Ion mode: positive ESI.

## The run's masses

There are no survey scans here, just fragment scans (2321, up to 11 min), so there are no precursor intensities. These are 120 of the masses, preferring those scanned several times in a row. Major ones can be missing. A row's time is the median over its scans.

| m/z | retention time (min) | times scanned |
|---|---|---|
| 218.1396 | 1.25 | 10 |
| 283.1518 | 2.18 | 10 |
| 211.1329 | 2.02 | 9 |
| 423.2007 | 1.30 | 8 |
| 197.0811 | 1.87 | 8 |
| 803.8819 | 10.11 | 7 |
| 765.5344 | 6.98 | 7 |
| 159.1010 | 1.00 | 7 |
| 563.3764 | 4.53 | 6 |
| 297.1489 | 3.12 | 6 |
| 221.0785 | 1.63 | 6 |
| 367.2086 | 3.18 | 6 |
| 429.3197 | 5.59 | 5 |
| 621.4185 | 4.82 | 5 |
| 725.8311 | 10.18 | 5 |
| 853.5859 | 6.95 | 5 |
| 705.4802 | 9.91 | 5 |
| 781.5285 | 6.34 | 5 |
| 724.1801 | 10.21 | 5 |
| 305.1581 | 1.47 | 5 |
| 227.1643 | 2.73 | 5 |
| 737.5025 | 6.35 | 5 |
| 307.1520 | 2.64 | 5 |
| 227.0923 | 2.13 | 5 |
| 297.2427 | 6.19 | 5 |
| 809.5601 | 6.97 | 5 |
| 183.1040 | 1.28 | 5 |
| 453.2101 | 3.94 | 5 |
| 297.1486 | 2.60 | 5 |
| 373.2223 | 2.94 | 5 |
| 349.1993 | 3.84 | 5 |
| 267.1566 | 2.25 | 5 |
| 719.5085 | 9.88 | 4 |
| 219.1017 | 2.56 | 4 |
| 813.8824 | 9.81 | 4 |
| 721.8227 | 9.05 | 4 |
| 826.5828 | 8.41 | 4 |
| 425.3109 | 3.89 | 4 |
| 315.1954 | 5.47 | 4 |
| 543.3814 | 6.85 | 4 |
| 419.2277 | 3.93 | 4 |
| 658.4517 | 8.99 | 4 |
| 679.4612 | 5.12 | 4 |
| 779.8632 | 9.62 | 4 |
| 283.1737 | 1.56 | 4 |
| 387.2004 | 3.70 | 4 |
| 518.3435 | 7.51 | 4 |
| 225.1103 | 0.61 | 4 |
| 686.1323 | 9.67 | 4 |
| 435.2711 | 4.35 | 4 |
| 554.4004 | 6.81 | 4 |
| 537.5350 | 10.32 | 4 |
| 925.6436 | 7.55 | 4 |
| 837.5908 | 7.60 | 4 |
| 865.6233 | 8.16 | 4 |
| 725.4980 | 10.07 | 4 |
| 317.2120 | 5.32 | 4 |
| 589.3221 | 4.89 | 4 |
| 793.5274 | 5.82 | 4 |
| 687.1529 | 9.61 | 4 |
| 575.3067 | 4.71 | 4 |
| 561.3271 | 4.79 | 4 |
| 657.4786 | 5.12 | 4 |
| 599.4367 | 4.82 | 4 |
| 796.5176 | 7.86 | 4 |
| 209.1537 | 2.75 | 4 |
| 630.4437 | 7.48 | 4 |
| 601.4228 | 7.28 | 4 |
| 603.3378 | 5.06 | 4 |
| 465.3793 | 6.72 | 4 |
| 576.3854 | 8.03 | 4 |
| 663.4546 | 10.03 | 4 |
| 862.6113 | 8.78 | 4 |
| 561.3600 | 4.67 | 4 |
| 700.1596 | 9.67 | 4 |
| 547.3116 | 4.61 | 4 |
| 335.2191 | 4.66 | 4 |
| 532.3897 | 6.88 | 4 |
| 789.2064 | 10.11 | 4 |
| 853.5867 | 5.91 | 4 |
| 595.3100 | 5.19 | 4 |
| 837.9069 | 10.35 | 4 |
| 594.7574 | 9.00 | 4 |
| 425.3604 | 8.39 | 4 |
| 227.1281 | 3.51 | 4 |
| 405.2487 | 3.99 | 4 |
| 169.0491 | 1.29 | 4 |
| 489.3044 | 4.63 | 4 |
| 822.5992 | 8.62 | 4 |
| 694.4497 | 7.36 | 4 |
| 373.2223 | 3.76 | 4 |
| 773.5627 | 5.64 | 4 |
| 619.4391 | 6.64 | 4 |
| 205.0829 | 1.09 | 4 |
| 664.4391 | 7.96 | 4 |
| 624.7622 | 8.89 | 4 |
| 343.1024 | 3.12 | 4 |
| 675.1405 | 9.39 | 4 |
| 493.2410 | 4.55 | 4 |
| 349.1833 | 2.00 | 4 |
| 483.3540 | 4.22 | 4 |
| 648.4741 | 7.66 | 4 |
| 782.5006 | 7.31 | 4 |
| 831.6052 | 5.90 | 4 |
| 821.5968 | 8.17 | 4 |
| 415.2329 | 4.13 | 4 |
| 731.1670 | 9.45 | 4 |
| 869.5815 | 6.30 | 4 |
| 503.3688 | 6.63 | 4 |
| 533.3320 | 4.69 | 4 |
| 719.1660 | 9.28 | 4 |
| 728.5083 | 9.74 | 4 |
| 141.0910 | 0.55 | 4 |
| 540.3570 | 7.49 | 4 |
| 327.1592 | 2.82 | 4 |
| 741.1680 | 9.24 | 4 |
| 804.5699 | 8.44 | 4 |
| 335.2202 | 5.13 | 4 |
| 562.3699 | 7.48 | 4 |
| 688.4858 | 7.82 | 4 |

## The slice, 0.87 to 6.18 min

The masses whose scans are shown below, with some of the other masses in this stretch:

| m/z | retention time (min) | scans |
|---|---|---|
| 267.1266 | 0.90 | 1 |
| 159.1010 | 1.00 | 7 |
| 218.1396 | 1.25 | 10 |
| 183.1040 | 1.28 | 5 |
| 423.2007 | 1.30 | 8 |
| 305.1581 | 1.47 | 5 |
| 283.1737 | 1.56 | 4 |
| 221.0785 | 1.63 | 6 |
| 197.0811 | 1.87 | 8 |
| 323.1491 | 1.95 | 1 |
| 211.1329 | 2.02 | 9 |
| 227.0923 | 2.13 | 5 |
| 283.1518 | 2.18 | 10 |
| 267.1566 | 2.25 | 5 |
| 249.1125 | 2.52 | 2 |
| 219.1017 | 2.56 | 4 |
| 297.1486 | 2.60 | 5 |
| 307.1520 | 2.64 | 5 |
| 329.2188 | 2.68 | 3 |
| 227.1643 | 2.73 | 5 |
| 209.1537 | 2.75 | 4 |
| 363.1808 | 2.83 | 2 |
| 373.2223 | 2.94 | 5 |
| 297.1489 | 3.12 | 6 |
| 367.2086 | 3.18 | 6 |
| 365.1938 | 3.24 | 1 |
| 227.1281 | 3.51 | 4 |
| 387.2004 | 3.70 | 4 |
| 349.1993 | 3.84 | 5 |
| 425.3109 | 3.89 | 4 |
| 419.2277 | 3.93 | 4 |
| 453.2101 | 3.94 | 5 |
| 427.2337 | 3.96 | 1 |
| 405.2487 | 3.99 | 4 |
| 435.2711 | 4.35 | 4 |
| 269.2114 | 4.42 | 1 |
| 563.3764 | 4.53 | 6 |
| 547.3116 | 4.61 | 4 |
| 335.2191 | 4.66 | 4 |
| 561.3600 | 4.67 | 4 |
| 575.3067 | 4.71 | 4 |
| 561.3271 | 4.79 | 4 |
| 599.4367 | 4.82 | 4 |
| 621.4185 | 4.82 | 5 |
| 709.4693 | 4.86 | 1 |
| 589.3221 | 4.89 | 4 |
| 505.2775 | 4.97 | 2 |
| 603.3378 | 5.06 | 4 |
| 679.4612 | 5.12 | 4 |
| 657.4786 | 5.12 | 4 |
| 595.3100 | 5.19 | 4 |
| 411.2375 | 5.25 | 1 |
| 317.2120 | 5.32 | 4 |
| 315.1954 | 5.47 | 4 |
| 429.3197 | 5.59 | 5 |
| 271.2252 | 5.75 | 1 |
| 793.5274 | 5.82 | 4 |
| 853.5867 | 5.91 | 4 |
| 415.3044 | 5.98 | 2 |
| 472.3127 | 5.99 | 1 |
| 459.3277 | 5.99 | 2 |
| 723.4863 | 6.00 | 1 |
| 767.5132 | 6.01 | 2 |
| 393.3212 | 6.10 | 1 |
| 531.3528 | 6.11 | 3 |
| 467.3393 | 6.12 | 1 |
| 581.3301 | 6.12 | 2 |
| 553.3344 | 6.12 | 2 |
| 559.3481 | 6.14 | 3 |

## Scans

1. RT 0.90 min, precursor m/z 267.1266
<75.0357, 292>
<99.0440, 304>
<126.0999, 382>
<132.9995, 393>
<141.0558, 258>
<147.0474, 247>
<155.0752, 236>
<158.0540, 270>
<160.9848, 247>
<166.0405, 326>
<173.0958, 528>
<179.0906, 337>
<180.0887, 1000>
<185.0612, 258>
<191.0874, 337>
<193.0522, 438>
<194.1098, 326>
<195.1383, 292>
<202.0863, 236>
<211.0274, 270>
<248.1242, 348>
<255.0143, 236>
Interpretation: No confident match or formula.

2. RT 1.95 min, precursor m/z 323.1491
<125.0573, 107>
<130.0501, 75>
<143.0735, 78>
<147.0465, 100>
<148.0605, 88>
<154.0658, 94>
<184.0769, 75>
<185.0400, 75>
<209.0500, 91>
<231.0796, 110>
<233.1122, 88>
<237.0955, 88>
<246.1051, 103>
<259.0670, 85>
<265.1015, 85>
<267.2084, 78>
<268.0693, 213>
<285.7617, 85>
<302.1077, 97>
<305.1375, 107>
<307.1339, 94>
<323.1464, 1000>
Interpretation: Small ions: 154.0658 C11H8N+, 130.0501 C5H8NO3+.

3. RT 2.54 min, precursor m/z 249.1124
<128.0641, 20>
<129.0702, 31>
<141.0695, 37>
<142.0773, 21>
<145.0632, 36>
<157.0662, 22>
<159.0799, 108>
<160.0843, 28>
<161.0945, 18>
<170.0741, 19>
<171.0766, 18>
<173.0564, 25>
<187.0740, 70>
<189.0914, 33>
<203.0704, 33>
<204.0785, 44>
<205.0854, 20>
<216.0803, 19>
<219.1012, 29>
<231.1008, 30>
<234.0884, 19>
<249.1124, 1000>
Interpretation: Ion formula C14H17O4+; adduct and structure open. Confidence 1.00.
Peak assignments: m/z 129.0702 C10H9+ (loss of C4H8O4); m/z 141.0695 C11H9+ (loss of C3H8O4); m/z 142.0773 C11H10+•; m/z 159.0799 C11H11O+ (loss of C3H6O3); m/z 189.0914 C12H13O2+ (loss of C2H4O2); m/z 203.0704 C12H11O3+ (loss of C2H6O); m/z 204.0785 C12H12O3+•; m/z 205.0854 C12H13O3+ (loss of C2H4O); m/z 219.1012 C13H15O3+ (loss of CH2O); m/z 231.1008 C14H15O3+ (loss of H2O); m/z 234.0884 C13H14O4+•; m/z 249.1124 C14H17O4+ (precursor)

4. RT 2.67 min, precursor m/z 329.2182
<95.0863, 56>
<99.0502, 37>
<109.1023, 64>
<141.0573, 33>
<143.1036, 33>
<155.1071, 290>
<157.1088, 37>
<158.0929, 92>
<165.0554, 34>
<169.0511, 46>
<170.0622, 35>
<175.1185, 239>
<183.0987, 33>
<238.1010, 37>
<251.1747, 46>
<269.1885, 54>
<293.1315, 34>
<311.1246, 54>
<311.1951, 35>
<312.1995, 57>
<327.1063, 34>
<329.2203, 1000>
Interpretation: Ion formula C15H29N4O4+; adduct and structure open. Confidence 0.93.
Peak assignments: m/z 95.0863 C7H11+; m/z 109.1023 C8H13+; m/z 141.0573 C10H7N+•; m/z 155.1071 C9H15O2+ (loss of C6H14N4O2); m/z 158.0929 C6H12N3O2+ (loss of C9H17NO2); m/z 165.0554 C9H9O3+; m/z 175.1185 C6H15N4O2+ (loss of C9H14O2); m/z 251.1747 C14H23N2O2+ (loss of CH6N2O2); m/z 329.2203 C15H29N4O4+ (precursor)

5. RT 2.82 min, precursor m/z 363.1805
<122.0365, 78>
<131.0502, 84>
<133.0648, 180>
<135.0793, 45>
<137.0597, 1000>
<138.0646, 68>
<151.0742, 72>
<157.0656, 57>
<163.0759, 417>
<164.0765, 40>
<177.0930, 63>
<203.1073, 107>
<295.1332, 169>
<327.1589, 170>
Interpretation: Formula C20H26O6, ion [M+H]+. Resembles Secoisolariciresinol (C(O)C(Cc1ccc(O)c(OC)c1)C(CO)Cc1ccc(O)c(OC)c1) but not peak for peak; possibly an isomer.
Peak assignments: m/z 131.0502 C9H7O+; m/z 133.0648 C9H9O+; m/z 137.0597 C8H9O2+; m/z 163.0759 C10H11O2+; m/z 295.1332 C19H19O3+; m/z 327.1589 C20H23O4+ (loss of 2 H2O)

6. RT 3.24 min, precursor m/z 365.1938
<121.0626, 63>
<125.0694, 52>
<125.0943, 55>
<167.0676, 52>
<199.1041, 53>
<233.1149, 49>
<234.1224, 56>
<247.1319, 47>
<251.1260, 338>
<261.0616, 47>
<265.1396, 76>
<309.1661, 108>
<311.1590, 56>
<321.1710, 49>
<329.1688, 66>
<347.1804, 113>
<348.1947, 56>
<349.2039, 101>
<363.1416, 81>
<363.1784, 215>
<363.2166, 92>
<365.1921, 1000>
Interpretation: Best ion formula, uncertain: C18H30NaO6+.

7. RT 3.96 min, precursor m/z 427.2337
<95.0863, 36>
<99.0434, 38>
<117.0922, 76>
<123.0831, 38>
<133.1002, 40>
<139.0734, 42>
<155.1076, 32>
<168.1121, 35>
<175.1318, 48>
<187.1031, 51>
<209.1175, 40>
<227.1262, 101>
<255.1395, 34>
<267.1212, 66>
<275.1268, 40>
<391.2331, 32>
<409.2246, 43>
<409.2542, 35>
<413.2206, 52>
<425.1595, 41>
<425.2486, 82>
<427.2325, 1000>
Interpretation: Losses from the precursor: H2O to 409.2246. Small ions: 95.0863 C7H11+.

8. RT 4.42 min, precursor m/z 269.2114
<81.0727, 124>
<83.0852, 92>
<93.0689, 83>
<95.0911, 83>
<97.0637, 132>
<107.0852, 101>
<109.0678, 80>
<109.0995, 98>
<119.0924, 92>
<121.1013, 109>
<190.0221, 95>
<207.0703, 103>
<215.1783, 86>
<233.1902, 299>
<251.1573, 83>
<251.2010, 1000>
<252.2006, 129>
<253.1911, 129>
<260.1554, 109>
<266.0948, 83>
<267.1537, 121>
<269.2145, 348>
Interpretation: Ion formula C16H29O3+; adduct and structure open. Confidence 0.97.
Peak assignments: m/z 83.0852 C6H11+ (loss of C10H18O3); m/z 107.0852 C8H11+ (loss of C8H18O3); m/z 121.1013 C9H13+ (loss of C7H16O3); m/z 233.1902 C16H25O+ (loss of 2 H2O); m/z 251.2010 C16H27O2+ (loss of H2O); m/z 269.2145 C16H29O3+ (precursor)

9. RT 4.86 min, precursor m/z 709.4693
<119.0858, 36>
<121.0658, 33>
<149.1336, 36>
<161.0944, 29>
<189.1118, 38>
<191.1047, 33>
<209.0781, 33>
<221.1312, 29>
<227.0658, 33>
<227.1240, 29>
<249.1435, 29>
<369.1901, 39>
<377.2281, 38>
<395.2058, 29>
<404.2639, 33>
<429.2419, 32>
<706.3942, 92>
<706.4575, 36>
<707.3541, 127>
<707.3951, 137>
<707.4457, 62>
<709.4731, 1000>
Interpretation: Small ions: 119.0858 C9H11+.

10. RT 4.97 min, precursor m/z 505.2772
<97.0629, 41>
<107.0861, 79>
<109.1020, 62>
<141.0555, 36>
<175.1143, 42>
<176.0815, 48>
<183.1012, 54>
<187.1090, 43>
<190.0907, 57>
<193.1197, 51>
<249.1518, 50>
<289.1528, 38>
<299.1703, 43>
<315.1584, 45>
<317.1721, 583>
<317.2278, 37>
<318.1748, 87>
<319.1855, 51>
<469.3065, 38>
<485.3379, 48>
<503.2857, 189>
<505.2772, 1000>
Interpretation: Ion formula C26H42NaO8+; adduct and structure open. Confidence 0.92.
Peak assignments: m/z 97.0629 C4H10NaO+; m/z 107.0861 C8H11+; m/z 109.1020 C8H13+; m/z 141.0555 C7H9O3+; m/z 183.1012 C10H15O3+; m/z 187.1090 C11H16NaO+; m/z 193.1197 C10H18NaO2+; m/z 299.1703 C12H27O8+; m/z 315.1584 C17H24NaO4+ (loss of C9H18O4); m/z 317.1721 C17H26NaO4+ (loss of C9H16O4); m/z 317.2278 C24H29+; m/z 505.2772 C26H42NaO8+ (precursor)

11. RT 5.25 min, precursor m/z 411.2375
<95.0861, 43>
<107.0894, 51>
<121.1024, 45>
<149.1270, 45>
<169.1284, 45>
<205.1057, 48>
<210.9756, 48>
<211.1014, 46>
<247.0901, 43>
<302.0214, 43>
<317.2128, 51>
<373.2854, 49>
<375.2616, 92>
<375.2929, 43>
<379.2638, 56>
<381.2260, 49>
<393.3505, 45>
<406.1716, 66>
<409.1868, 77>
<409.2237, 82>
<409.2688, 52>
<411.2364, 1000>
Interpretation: Best ion formula, uncertain: C22H35O7+.

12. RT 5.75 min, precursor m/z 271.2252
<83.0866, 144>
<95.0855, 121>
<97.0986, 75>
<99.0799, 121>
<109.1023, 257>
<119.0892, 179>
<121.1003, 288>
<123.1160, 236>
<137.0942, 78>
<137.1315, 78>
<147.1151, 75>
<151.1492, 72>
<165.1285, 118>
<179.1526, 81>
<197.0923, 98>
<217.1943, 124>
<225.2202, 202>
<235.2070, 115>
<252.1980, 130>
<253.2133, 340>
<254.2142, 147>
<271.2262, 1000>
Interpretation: Ion formula C16H31O3+; adduct and structure open. A better scan would help confirm this.

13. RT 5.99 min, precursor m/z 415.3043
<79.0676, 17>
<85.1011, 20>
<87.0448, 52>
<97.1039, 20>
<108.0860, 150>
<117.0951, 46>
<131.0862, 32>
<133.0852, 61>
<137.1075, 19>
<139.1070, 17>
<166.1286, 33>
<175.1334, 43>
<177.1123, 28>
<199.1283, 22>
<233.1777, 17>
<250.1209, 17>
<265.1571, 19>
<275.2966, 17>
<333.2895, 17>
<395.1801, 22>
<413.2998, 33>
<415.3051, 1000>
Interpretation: Small ions: 137.1075 C8H13N2+, 131.0862 C10H11+, 87.0448 C4H7O2+, 85.1011 C6H13+.

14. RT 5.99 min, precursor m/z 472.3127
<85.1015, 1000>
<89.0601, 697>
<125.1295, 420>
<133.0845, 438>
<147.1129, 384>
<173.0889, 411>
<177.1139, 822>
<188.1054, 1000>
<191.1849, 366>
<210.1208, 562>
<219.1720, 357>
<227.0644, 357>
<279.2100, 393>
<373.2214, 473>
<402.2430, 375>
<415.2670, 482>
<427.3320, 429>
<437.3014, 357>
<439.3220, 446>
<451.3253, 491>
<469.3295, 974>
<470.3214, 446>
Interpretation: Best ion formula, uncertain: C21H46NO10+. The call may need more than this one scan.

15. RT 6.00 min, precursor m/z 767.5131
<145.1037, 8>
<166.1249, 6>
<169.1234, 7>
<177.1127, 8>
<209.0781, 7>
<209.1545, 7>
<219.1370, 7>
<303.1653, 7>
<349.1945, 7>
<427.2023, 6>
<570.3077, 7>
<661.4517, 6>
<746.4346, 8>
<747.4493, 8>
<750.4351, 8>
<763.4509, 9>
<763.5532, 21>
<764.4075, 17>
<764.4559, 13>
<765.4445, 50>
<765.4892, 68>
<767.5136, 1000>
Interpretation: Best ion formula, uncertain: C37H76NaO14+. This ion alone may not settle the call.

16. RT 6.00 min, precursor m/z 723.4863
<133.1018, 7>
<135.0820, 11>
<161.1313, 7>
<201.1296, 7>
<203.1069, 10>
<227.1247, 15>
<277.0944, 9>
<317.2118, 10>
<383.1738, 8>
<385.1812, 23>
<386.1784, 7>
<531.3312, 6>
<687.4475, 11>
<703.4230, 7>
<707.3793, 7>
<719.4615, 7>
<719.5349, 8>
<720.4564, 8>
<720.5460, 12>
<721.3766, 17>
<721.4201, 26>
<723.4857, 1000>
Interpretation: Best ion formula, uncertain: C35H72NaO13+. This ion alone may not settle the call.

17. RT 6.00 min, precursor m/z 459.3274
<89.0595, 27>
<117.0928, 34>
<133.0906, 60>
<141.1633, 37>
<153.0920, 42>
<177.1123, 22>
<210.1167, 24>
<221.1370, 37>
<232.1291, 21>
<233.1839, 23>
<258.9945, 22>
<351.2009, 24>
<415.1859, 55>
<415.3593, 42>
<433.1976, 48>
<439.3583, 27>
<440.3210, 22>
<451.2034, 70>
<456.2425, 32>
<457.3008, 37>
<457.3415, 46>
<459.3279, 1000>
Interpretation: Small ions: 141.1633 C10H21+, 89.0595 C4H9O2+. Possible markers: 89.0595 (polyethylene glycol unit).

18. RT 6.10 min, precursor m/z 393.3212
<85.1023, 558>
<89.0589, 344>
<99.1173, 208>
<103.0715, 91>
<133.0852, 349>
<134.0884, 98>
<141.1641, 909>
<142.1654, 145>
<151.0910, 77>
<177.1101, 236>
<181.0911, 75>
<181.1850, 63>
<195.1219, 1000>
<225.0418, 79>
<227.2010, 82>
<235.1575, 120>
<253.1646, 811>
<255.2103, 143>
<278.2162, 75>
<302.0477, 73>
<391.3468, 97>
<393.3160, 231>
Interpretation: Small ions: 141.1641 C10H21+, 99.1173 C7H15+.

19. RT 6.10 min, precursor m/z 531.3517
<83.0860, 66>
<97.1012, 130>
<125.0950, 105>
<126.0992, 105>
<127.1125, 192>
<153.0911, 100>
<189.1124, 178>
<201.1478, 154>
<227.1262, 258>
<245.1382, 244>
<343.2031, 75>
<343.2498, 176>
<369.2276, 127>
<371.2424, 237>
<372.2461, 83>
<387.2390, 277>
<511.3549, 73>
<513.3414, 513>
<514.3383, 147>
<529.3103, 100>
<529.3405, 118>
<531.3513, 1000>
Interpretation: Best ion formula, uncertain: C28H51O9+. Confidence 0.52.
Peak assignments: m/z 83.0860 C6H11+; m/z 97.1012 C7H13+; m/z 127.1125 C8H15O+; m/z 153.0911 C9H13O2+; m/z 189.1124 C9H17O4+; m/z 201.1478 C11H21O3+; m/z 245.1382 C12H21O5+; m/z 343.2498 C19H35O5+ (loss of C9H16O4); m/z 369.2276 C20H33O6+ (loss of C8H18O3); m/z 371.2424 C20H35O6+ (loss of C8H16O3); m/z 387.2390 C20H35O7+ (loss of C8H16O2); m/z 513.3414 C28H49O8+ (loss of H2O); m/z 531.3513 C28H51O9+ (precursor)

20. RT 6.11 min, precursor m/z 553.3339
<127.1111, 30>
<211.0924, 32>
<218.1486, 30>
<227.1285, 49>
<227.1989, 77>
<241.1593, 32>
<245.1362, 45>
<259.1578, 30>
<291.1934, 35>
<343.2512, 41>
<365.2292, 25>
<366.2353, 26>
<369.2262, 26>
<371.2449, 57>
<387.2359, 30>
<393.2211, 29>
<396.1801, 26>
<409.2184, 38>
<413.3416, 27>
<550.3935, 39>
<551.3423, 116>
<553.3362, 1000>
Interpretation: Best ion formula, uncertain: C30H49O9+. A better scan would help confirm this.

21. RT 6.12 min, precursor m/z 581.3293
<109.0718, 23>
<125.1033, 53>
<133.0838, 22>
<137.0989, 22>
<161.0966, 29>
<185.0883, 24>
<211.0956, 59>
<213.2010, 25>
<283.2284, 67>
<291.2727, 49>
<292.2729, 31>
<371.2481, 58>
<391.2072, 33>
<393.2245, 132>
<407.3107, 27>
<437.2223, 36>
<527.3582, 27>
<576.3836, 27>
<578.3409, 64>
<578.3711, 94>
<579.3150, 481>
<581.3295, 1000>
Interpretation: Ion formula C29H50NaO10+; adduct and structure open. A better scan would help confirm this.

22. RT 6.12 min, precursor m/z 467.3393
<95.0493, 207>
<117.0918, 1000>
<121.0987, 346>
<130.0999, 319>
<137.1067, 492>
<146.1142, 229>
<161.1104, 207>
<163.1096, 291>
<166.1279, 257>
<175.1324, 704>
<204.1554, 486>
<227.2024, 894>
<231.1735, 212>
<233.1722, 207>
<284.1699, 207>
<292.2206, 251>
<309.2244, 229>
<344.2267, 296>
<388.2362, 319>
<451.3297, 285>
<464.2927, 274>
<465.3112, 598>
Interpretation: Small ions: 117.0918 C6H13O2+, 95.0493 C6H7O+.

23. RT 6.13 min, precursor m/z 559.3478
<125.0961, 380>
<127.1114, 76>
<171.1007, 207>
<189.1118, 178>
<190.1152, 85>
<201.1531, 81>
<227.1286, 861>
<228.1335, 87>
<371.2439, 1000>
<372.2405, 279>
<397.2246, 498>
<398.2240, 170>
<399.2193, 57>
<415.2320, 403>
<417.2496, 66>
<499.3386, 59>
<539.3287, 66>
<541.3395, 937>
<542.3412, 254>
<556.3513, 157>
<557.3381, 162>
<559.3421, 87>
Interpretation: Best ion formula, uncertain: C29H51O10+.
Peak assignments: m/z 125.0961 C8H13O+; m/z 127.1114 C8H15O+; m/z 189.1118 C9H17O4+; m/z 227.1286 C12H19O4+; m/z 371.2439 C20H35O6+ (loss of C9H16O4); m/z 415.2320 C21H35O8+ (loss of C8H16O2); m/z 417.2496 C21H37O8+ (loss of C8H14O2); m/z 541.3395 C29H49O9+ (loss of H2O); m/z 559.3421 C29H51O10+ (precursor)

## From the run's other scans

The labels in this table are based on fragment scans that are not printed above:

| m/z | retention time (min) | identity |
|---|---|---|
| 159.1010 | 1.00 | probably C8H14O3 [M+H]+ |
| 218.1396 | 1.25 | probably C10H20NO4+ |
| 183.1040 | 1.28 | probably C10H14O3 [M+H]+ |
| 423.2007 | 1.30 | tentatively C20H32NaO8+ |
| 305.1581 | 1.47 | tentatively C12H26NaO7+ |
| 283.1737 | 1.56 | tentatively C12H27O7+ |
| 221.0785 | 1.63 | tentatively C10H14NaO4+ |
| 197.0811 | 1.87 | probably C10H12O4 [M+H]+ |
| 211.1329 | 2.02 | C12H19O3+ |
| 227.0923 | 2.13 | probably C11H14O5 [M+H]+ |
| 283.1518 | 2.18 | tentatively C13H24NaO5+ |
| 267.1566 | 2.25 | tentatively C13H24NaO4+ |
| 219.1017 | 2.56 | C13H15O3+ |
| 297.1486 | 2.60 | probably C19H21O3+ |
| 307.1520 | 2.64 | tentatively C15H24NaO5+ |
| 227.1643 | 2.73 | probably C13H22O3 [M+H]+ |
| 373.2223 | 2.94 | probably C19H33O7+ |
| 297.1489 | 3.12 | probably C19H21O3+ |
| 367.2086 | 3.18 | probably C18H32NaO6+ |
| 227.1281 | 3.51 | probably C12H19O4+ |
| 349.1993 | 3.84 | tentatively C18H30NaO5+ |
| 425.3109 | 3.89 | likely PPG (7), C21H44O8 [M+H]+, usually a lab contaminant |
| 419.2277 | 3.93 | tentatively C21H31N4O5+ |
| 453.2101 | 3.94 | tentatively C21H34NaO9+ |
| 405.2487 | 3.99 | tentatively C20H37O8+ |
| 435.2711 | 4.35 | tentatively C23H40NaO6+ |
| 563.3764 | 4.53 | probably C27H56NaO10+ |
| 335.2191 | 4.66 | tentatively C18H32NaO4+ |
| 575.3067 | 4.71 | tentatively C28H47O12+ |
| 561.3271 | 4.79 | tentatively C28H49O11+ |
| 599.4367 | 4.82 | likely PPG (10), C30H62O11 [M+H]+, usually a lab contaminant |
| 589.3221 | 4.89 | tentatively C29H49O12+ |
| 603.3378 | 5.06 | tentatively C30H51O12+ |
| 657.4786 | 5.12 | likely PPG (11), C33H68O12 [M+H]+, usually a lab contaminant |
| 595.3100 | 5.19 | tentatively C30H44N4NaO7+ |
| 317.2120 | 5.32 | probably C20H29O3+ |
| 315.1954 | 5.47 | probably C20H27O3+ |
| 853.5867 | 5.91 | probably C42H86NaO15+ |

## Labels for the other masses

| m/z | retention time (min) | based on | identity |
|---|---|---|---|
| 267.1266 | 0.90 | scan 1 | no label |
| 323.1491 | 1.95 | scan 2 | no label |
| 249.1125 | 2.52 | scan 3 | C14H17O4+ |
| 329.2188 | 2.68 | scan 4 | C15H29N4O4+ |
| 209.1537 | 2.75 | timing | probably [M+H-H2O]+ of the molecule that gives 227.1643 (C13H22O3) |
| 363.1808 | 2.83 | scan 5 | tentatively Secoisolariciresinol or an isomer, C20H26O6 [M+H]+ |
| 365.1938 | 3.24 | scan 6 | tentatively C18H30NaO6+ |
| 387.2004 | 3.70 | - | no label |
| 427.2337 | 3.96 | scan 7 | no label |
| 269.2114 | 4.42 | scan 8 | C16H29O3+ |
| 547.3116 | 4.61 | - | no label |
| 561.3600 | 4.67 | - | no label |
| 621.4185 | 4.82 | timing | probably [M+Na]+ of the molecule that gives 599.4367 (likely PPG (10)), usually a lab contaminant |
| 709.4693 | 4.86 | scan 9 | no label |
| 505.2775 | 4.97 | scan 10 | C26H42NaO8+ |
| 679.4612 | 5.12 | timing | probably [M+Na]+ of the molecule that gives 657.4786 (likely PPG (11)), usually a lab contaminant |
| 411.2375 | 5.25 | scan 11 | tentatively C22H35O7+ |
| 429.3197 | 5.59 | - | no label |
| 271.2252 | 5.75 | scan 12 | probably C16H31O3+ |
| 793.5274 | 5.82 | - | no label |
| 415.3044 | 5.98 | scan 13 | no label |
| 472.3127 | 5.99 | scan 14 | tentatively C21H46NO10+ |
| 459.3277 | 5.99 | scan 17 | no label |
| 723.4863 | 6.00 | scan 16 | tentatively C35H72NaO13+, in a PEG-type series, so probably a contaminant |
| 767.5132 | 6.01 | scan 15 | tentatively C37H76NaO14+, in a PEG-type series, so probably a contaminant |
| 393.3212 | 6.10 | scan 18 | no label |
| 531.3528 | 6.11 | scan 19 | tentatively C28H51O9+ |
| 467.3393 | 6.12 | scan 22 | no label |
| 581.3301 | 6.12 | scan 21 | probably C29H50NaO10+ |
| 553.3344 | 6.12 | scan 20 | tentatively C30H49O9+ |
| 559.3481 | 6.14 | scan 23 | tentatively C29H51O10+ |

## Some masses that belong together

- At 2.73 min, 2 masses probably come from one molecule, C13H22O3: 227.1643 [M+H]+ and 209.1537 [M+H-H2O]+.
- At 4.82 min, 2 masses probably come from one molecule, likely PPG (10) (C30H62O11), usually a lab contaminant: 599.4367 [M+H]+ and 621.4185 [M+Na]+.
- At 5.12 min, 2 masses probably come from one molecule, likely PPG (11) (C33H68O12), usually a lab contaminant: 657.4786 [M+H]+ and 679.4612 [M+Na]+.